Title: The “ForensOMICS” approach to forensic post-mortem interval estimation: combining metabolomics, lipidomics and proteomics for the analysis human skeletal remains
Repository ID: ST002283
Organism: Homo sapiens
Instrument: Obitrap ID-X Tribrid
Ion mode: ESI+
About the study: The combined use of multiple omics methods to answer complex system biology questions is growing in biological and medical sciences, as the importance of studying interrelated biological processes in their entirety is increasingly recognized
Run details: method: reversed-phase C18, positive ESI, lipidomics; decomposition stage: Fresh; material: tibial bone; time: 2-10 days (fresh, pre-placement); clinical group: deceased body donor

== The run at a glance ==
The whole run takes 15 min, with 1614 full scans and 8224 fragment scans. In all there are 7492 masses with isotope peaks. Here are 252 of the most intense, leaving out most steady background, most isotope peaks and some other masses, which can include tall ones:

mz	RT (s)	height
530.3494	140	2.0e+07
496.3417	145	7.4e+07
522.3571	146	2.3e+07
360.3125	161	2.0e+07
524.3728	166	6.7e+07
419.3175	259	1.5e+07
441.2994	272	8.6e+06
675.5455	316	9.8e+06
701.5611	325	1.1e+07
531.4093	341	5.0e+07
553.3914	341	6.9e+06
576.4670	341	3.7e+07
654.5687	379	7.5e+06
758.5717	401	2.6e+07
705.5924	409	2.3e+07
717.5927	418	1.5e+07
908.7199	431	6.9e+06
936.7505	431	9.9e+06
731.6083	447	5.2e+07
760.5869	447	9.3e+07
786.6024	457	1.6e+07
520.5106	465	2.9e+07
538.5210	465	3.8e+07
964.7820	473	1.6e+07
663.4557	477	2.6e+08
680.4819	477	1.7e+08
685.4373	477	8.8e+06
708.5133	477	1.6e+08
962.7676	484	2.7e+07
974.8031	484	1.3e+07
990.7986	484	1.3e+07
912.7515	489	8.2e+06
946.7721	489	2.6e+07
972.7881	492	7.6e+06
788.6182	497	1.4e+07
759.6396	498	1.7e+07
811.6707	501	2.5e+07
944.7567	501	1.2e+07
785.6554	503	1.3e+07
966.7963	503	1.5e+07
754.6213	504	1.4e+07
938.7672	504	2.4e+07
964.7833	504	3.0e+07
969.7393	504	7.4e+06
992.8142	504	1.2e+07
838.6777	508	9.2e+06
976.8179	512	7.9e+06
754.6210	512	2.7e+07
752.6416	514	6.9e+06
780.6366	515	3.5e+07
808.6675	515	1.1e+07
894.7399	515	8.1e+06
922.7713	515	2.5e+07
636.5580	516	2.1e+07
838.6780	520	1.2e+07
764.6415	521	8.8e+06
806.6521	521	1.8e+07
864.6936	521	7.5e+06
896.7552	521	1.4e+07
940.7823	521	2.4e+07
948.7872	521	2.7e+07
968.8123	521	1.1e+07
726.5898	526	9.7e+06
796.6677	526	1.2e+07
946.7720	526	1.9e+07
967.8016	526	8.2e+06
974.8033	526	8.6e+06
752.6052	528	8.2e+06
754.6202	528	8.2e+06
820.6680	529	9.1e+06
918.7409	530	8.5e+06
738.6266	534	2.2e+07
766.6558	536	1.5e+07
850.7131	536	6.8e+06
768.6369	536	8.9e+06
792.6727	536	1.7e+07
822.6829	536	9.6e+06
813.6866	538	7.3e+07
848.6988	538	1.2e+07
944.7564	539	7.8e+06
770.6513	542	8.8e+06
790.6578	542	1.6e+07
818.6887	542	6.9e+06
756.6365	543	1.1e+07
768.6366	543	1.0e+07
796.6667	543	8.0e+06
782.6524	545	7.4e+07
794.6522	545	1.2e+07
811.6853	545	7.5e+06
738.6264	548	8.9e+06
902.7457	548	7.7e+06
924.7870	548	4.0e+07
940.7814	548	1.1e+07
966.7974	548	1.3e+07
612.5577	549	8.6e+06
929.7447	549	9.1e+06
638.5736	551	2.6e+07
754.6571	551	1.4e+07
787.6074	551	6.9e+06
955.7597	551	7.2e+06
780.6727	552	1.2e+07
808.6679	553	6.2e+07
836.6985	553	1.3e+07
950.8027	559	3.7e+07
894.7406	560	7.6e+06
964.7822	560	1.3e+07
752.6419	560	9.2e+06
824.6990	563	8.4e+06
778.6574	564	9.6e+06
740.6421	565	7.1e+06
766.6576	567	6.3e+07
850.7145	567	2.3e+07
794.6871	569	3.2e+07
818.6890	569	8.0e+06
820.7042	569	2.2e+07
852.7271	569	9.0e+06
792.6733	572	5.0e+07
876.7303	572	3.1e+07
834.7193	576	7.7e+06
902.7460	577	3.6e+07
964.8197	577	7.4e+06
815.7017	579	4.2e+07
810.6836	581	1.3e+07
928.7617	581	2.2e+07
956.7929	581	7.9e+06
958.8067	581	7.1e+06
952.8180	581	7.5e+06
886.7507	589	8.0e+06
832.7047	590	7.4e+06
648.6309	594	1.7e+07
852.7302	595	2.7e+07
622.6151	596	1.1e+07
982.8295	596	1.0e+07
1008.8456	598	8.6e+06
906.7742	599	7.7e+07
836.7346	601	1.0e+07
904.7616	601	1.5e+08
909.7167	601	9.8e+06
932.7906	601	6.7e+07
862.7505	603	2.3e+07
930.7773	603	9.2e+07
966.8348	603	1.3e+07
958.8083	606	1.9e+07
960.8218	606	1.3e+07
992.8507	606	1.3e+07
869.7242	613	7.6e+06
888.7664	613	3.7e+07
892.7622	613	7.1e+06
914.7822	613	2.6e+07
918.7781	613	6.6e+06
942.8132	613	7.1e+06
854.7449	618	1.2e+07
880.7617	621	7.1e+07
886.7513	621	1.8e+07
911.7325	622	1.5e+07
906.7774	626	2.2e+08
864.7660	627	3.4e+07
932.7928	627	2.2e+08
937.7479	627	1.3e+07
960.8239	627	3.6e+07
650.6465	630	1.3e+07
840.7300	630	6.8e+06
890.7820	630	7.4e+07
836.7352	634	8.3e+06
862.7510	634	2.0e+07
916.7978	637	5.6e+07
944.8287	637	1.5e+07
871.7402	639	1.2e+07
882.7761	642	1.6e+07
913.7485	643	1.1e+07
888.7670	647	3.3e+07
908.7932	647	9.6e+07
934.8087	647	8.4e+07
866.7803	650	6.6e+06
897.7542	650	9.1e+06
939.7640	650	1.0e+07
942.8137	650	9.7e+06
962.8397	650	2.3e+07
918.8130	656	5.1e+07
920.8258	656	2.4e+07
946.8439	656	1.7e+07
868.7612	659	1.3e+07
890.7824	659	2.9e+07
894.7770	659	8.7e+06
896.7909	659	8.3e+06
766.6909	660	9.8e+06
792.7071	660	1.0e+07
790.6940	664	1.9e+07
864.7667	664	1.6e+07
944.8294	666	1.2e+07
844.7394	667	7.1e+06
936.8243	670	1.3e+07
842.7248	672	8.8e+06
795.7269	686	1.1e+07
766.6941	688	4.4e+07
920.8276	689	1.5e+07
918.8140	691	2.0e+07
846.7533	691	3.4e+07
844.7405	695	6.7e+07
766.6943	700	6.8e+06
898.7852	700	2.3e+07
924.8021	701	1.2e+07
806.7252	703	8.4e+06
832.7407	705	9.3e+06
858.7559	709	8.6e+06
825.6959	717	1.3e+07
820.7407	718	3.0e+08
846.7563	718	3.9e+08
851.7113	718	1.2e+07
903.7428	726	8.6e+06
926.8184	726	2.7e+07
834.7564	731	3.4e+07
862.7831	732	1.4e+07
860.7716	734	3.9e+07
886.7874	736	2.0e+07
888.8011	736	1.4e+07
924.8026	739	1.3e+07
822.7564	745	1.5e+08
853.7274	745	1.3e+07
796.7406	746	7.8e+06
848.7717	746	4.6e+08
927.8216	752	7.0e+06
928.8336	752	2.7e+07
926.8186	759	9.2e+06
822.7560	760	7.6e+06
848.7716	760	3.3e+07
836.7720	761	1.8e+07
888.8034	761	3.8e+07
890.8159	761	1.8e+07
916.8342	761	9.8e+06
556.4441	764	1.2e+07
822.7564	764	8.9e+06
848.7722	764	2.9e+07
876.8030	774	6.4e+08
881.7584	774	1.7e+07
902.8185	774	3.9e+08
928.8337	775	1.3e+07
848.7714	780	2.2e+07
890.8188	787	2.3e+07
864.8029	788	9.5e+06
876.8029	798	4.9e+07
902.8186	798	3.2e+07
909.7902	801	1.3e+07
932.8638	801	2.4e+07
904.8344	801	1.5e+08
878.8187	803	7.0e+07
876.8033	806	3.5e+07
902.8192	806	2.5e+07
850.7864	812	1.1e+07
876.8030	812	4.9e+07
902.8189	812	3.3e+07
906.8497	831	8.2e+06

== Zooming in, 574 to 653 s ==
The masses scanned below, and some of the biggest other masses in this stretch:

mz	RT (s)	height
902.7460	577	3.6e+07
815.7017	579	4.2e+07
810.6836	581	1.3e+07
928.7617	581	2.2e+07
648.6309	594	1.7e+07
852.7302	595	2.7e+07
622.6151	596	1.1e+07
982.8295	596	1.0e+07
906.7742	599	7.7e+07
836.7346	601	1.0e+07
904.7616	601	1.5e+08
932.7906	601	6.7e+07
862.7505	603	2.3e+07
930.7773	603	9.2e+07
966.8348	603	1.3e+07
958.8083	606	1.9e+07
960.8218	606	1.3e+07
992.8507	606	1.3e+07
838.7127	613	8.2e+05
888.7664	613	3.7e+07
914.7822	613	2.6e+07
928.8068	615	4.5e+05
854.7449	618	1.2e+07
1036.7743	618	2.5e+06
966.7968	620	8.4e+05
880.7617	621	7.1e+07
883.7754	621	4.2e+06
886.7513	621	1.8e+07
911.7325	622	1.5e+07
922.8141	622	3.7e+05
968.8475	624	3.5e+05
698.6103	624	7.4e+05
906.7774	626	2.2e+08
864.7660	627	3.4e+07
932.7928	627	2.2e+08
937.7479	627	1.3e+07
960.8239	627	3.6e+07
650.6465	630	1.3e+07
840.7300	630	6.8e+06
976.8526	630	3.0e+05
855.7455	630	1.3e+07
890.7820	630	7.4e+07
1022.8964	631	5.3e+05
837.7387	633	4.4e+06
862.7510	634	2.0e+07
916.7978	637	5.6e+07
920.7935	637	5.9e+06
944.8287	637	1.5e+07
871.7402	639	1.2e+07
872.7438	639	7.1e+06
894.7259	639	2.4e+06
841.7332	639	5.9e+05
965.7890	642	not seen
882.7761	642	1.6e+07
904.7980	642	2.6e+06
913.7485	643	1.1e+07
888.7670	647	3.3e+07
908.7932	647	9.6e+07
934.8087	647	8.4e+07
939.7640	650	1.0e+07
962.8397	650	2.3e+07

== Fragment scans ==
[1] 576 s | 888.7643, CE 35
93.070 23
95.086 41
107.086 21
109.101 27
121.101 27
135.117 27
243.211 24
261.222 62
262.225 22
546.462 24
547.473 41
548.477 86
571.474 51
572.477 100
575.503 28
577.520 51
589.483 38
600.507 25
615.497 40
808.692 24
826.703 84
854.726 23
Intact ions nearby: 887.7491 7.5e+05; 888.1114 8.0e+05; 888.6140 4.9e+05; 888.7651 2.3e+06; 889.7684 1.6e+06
Best ion formula, uncertain: C55H102NO7+.
Peak assignments:
  93.070: C7H9+
  95.086: C7H11+
  107.086: C8H11+
  109.101: C8H13+
  121.101: C9H13+
  135.117: C10H15+
  243.211: C18H27+
  261.222: C18H29O+
  547.473: C35H63O4+
  571.474: C37H63O4+
  575.503: C37H67O4+
  577.520: C37H69O4+
  589.483: C37H65O5+
  615.497: C39H67O5+
  808.692: C53H92O5+•
  826.703: C53H94O6+•
  854.726: C54H96NO6+

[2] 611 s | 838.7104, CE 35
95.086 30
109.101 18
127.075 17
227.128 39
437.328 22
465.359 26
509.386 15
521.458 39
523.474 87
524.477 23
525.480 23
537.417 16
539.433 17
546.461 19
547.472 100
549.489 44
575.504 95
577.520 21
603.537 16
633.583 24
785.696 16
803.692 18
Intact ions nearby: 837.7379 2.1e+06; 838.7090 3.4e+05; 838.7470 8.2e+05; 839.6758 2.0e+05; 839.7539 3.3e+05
By mass alone: 127.075 C7H11O2+, 109.101 C8H13+, 95.086 C7H11+. The spectrum may be mixed.

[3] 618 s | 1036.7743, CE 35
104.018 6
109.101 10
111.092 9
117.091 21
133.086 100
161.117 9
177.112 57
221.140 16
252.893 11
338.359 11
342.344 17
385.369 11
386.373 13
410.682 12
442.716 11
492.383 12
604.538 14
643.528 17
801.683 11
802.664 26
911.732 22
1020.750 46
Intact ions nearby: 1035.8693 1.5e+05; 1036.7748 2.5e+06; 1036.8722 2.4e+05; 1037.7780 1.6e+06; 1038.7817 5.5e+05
By mass alone: 161.117 C8H17O3+, 117.091 C6H13O2+, 111.092 C6H11N2+, 109.101 C8H13+.

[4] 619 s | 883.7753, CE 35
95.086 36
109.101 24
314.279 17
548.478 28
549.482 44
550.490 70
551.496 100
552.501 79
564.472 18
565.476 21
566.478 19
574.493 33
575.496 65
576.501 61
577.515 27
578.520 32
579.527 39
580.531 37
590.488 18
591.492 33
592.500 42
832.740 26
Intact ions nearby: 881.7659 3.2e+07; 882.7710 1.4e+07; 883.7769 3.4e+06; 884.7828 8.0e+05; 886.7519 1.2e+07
By mass alone: 109.101 C8H13+, 95.086 C7H11+.

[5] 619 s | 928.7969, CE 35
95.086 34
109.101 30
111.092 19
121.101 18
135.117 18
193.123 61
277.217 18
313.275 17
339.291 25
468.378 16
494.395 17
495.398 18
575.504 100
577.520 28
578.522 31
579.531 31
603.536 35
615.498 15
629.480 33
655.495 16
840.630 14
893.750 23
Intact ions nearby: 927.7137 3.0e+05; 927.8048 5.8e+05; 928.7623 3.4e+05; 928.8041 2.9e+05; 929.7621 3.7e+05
Best ion formula, uncertain: C58H106NO7+. This ion alone may not settle the call. The spectrum may be mixed.
Peak assignments:
  95.086: C7H11+
  109.101: C8H13+
  121.101: C9H13+
  135.117: C10H15+
  193.123: C12H17O2+
  277.217: C18H29O2+
  313.275: C22H35N+•
  339.291: C21H39O3+
  494.395: C30H54O5+•
  495.398: C37H51+
  575.504: C37H67O4+
  577.520: C37H69O4+
  603.536: C39H71O4+
  615.498: C39H67O5+
  629.480: C39H65O6+

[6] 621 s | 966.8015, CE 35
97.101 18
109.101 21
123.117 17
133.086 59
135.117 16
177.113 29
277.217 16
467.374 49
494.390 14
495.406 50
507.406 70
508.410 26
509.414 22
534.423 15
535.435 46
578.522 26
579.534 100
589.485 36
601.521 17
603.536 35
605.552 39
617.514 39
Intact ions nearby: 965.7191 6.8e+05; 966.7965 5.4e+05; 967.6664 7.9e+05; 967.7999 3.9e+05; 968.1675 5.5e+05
By mass alone: 135.117 C10H15+, 123.117 C9H15+, 109.101 C8H13+, 97.101 C7H13+.

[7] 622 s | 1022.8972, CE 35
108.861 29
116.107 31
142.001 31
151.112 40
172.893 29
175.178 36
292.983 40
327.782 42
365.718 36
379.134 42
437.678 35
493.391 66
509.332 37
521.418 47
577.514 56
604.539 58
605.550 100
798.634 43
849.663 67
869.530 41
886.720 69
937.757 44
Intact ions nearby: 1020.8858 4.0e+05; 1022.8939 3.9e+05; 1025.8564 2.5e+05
By mass alone: 151.112 C10H15O+, 116.107 C6H14NO+.

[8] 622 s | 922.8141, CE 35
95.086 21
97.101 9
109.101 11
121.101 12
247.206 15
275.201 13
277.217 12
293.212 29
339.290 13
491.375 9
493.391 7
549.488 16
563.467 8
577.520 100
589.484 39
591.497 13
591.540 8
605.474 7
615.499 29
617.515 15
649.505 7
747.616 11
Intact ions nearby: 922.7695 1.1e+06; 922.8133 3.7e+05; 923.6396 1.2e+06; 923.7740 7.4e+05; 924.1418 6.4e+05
By mass alone: 121.101 C9H13+, 109.101 C8H13+, 97.101 C7H13+, 95.086 C7H11+. The spectrum may be mixed.

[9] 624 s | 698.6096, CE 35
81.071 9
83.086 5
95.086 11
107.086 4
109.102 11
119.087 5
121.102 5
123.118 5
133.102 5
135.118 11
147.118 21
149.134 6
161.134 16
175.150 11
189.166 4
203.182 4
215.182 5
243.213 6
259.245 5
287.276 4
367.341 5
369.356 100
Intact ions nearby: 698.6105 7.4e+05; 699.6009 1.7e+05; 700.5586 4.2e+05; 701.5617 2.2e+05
Best ion formula, uncertain: C45H80NO4+. This spectrum alone may not be enough to confirm it. Some main peaks are unassigned, so the spectrum may be mixed.

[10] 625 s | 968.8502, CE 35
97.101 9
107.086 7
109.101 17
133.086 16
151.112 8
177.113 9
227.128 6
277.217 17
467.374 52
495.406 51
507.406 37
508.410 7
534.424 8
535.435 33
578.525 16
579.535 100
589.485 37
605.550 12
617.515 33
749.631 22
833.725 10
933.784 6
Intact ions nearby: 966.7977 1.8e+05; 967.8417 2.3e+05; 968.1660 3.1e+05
By mass alone: 151.112 C10H15O+, 109.101 C8H13+, 107.086 C8H11+, 97.101 C7H13+.

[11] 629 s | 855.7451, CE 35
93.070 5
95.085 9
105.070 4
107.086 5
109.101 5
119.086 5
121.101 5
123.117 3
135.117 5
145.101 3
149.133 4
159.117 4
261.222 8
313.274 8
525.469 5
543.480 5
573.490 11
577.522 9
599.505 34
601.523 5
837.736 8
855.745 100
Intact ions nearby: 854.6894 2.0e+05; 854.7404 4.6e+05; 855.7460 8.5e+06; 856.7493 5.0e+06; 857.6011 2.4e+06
C55H99O6+; most likely C55H98O6 as [M+H]+. No structure assigned.
Peak assignments:
  93.070: C7H9+
  95.085: C7H11+
  105.070: C8H9+
  107.086: C8H11+
  109.101: C8H13+
  119.086: C9H11+
  121.101: C9H13+
  123.117: C9H15+
  135.117: C10H15+
  145.101: C11H13+
  149.133: C11H17+
  159.117: C12H15+
  261.222: C18H29O+
  313.274: C19H37O3+
  525.469: C36H61O2+
  543.480: C36H63O3+
  573.490: C37H65O4+
  599.505: C39H67O4+
  837.736: C55H97O5+ (H2O lost)
  855.745: C55H99O6+ (precursor)

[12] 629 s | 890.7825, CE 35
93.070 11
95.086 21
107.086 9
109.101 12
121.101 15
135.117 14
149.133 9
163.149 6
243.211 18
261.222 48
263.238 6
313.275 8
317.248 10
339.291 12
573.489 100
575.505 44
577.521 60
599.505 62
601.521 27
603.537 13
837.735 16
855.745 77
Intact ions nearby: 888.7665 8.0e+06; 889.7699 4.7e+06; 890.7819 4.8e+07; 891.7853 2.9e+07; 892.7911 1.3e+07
C55H104NO7+; most likely C55H100O7 as [M+NH4]+. No structure assigned. Class: Glycerolipids.
Peak assignments:
  93.070: C7H9+
  95.086: C7H11+
  107.086: C8H11+
  109.101: C8H13+
  121.101: C9H13+
  135.117: C10H15+
  149.133: C11H17+
  163.149: C12H19+
  243.211: C18H27+
  261.222: C18H29O+
  263.238: C18H31O+
  313.275: C19H37O3+
  317.248: C21H33O2+
  339.291: C21H39O3+
  573.489: C37H65O4+
  575.505: C37H67O4+
  577.521: C37H69O4+
  601.521: C39H69O4+
  603.537: C39H71O4+
  837.735: C55H97O5+ (2 H2O + NH3 lost)
  855.745: C55H99O6+ (H2O + NH3 lost)

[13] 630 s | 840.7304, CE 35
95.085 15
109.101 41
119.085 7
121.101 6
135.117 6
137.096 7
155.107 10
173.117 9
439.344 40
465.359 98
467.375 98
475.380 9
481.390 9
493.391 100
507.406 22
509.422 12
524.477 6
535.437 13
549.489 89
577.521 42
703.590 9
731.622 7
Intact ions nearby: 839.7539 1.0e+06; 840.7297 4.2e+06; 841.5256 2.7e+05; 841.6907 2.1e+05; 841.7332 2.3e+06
Best ion formula, uncertain: C50H98NO8+.
Peak assignments:
  95.085: C7H11+
  109.101: C8H13+
  119.085: C9H11+
  121.101: C9H13+
  135.117: C10H15+
  137.096: C9H13O+
  155.107: C9H15O2+
  173.117: C9H17O3+
  439.344: C26H47O5+
  467.375: C28H51O5+
  481.390: C29H53O5+
  509.422: C31H57O5+
  549.489: C35H65O4+
  577.521: C37H69O4+

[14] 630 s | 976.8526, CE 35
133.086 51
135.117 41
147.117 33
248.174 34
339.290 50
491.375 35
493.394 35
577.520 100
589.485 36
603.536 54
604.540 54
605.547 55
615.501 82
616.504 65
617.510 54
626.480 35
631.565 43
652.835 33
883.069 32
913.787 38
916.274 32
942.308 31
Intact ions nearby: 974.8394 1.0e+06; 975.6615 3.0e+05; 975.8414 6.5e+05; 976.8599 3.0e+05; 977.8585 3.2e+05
By mass alone: 147.117 C11H15+, 135.117 C10H15+.

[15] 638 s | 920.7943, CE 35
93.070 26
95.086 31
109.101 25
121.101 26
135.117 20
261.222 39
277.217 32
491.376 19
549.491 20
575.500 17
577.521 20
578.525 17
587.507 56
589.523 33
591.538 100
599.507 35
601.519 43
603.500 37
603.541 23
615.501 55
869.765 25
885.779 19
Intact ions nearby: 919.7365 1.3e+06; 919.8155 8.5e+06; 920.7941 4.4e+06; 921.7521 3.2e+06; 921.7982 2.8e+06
Best ion formula, uncertain: C56H106NO8+.
Peak assignments:
  93.070: C7H9+
  95.086: C7H11+
  109.101: C8H13+
  121.101: C9H13+
  135.117: C10H15+
  261.222: C18H29O+
  277.217: C18H29O2+
  491.376: C33H49NO2+•
  577.521: C37H69O4+
  591.538: C38H71O4+
  601.519: C39H69O4+
  603.500: C38H67O5+
  885.779: C56H103NO6+•

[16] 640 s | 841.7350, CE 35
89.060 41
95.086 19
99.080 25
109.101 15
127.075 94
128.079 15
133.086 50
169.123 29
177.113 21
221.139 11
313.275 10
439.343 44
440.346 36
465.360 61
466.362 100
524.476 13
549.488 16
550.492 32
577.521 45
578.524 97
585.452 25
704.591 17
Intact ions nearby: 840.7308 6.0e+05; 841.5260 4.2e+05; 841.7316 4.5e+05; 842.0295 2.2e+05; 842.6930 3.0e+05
By mass alone: 169.123 C10H17O2+, 127.075 C7H11O2+, 109.101 C8H13+, 99.080 C6H11O+, 95.086 C7H11+, 89.060 C4H9O2+. The spectrum may be mixed.

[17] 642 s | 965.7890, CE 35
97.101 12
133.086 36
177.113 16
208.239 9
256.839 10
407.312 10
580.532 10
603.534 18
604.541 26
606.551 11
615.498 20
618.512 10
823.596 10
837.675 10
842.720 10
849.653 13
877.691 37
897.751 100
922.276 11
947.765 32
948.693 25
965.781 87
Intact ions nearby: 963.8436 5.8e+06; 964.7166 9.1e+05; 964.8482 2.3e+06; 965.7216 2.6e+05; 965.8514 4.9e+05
By mass alone: 97.101 C7H13+.

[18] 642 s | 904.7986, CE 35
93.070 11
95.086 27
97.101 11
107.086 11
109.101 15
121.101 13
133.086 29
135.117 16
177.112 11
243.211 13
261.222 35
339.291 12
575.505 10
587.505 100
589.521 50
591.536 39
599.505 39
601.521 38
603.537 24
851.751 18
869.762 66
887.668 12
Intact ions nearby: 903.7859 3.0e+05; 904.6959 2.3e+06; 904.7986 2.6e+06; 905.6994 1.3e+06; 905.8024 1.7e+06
Best ion formula, uncertain: C56H106NO7+.
Peak assignments:
  93.070: C7H9+
  95.086: C7H11+
  97.101: C7H13+
  107.086: C8H11+
  109.101: C8H13+
  121.101: C9H13+
  135.117: C10H15+
  243.211: C18H27+
  261.222: C18H29O+
  339.291: C21H39O3+
  575.505: C37H67O4+
  587.505: C38H67O4+
  589.521: C38H69O4+
  591.536: C38H71O4+
  601.521: C39H69O4+
  603.537: C39H71O4+
  851.751: C56H99O5+ (2 H2O + NH3 lost)
  869.762: C56H101O6+ (H2O + NH3 lost)

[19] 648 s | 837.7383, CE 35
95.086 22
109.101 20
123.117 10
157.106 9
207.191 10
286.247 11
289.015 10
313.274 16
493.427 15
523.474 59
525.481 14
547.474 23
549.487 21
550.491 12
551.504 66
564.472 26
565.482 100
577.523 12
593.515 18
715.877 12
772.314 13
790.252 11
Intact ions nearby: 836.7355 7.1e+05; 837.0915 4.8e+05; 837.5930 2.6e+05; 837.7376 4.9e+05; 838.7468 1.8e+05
Best ion formula, uncertain: C51H98NO7+. The spectrum may be mixed.

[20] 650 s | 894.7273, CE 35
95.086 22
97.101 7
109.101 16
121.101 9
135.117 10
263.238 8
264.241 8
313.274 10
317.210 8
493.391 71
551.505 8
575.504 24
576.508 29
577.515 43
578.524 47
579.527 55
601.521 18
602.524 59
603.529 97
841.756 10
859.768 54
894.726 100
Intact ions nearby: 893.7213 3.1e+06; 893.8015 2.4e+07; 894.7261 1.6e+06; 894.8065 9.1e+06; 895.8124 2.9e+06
By mass alone: 135.117 C10H15+, 121.101 C9H13+, 109.101 C8H13+, 97.101 C7H13+, 95.086 C7H11+. The spectrum may be mixed.

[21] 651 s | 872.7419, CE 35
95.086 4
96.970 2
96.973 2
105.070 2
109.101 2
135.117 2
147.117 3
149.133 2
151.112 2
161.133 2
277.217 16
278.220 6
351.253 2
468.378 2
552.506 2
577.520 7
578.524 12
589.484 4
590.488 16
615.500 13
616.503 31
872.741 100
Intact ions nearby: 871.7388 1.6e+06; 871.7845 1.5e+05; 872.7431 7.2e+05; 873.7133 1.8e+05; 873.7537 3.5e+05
Best ion formula, uncertain: C55H99O7+. What was isolated is the M+1 isotope of that ion.

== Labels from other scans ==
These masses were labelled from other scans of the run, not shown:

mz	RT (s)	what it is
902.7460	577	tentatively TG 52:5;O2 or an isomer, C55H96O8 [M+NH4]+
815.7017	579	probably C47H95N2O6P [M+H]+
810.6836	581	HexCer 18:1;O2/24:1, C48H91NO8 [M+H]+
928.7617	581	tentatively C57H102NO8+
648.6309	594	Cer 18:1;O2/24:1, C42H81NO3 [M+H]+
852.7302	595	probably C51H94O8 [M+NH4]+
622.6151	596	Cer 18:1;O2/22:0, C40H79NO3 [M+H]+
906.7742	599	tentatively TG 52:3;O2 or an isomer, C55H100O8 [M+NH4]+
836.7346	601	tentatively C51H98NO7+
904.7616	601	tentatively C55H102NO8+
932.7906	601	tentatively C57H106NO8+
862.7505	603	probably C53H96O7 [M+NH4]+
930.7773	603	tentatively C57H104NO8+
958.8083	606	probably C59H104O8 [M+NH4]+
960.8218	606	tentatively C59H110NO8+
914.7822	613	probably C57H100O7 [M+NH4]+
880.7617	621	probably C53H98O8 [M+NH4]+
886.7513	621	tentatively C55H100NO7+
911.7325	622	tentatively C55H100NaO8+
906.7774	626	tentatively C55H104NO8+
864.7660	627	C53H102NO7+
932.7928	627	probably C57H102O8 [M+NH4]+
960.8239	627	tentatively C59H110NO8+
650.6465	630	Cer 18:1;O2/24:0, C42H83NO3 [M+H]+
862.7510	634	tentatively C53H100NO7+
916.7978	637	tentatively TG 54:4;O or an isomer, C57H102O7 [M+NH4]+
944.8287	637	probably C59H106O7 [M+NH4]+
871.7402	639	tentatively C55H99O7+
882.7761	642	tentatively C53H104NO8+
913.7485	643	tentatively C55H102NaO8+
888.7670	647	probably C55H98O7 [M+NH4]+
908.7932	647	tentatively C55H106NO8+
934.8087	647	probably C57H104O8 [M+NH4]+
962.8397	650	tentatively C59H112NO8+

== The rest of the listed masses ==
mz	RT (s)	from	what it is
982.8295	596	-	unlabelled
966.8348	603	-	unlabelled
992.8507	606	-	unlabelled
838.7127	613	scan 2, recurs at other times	unlabelled (perhaps background, or a peak's tail)
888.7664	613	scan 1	tentatively C55H102NO7+
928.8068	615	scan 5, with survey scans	probably an isotope peak of 926.8019, and not the ion that its scan alone suggests
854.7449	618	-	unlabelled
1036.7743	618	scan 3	unlabelled
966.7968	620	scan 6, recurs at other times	unlabelled (perhaps background, or a peak's tail)
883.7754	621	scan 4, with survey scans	probably an isotope peak of 880.7617
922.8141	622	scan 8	unlabelled
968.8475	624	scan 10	unlabelled
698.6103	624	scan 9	tentatively C45H80NO4+ (the spectrum may be mixed)
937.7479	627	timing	probably [M+Na]+ of the molecule that gives 932.7928 (C57H102O8)
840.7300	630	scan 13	tentatively C50H98NO8+
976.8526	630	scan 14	unlabelled
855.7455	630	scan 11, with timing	probably [M+H-H2O]+ of the molecule that gives 890.7820 (C55H100O7)
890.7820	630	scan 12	probably C55H100O7 [M+NH4]+
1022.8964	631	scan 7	unlabelled
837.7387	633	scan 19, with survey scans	probably an isotope peak of 836.7352
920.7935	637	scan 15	tentatively C56H106NO8+
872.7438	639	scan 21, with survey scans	probably an isotope peak of 871.7402
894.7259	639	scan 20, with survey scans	probably an isotope peak of 893.7218
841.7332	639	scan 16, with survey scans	probably an isotope peak of 840.7296
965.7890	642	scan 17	unlabelled
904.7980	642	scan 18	tentatively C56H106NO7+
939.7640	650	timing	probably [M+Na]+ of the molecule that gives 934.8087 (C57H104O8)

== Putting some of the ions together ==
- At 627 s, 2 masses probably come from one molecule, C57H102O8: 932.7928 [M+NH4]+ and 937.7479 [M+Na]+.
- At 630 s, 2 masses probably come from one molecule, C55H100O7: 890.7820 [M+NH4]+ and 855.7455 [M+H-H2O]+.
- At 647 s, 2 masses probably come from one molecule, C57H104O8: 934.8087 [M+NH4]+ and 939.7640 [M+Na]+.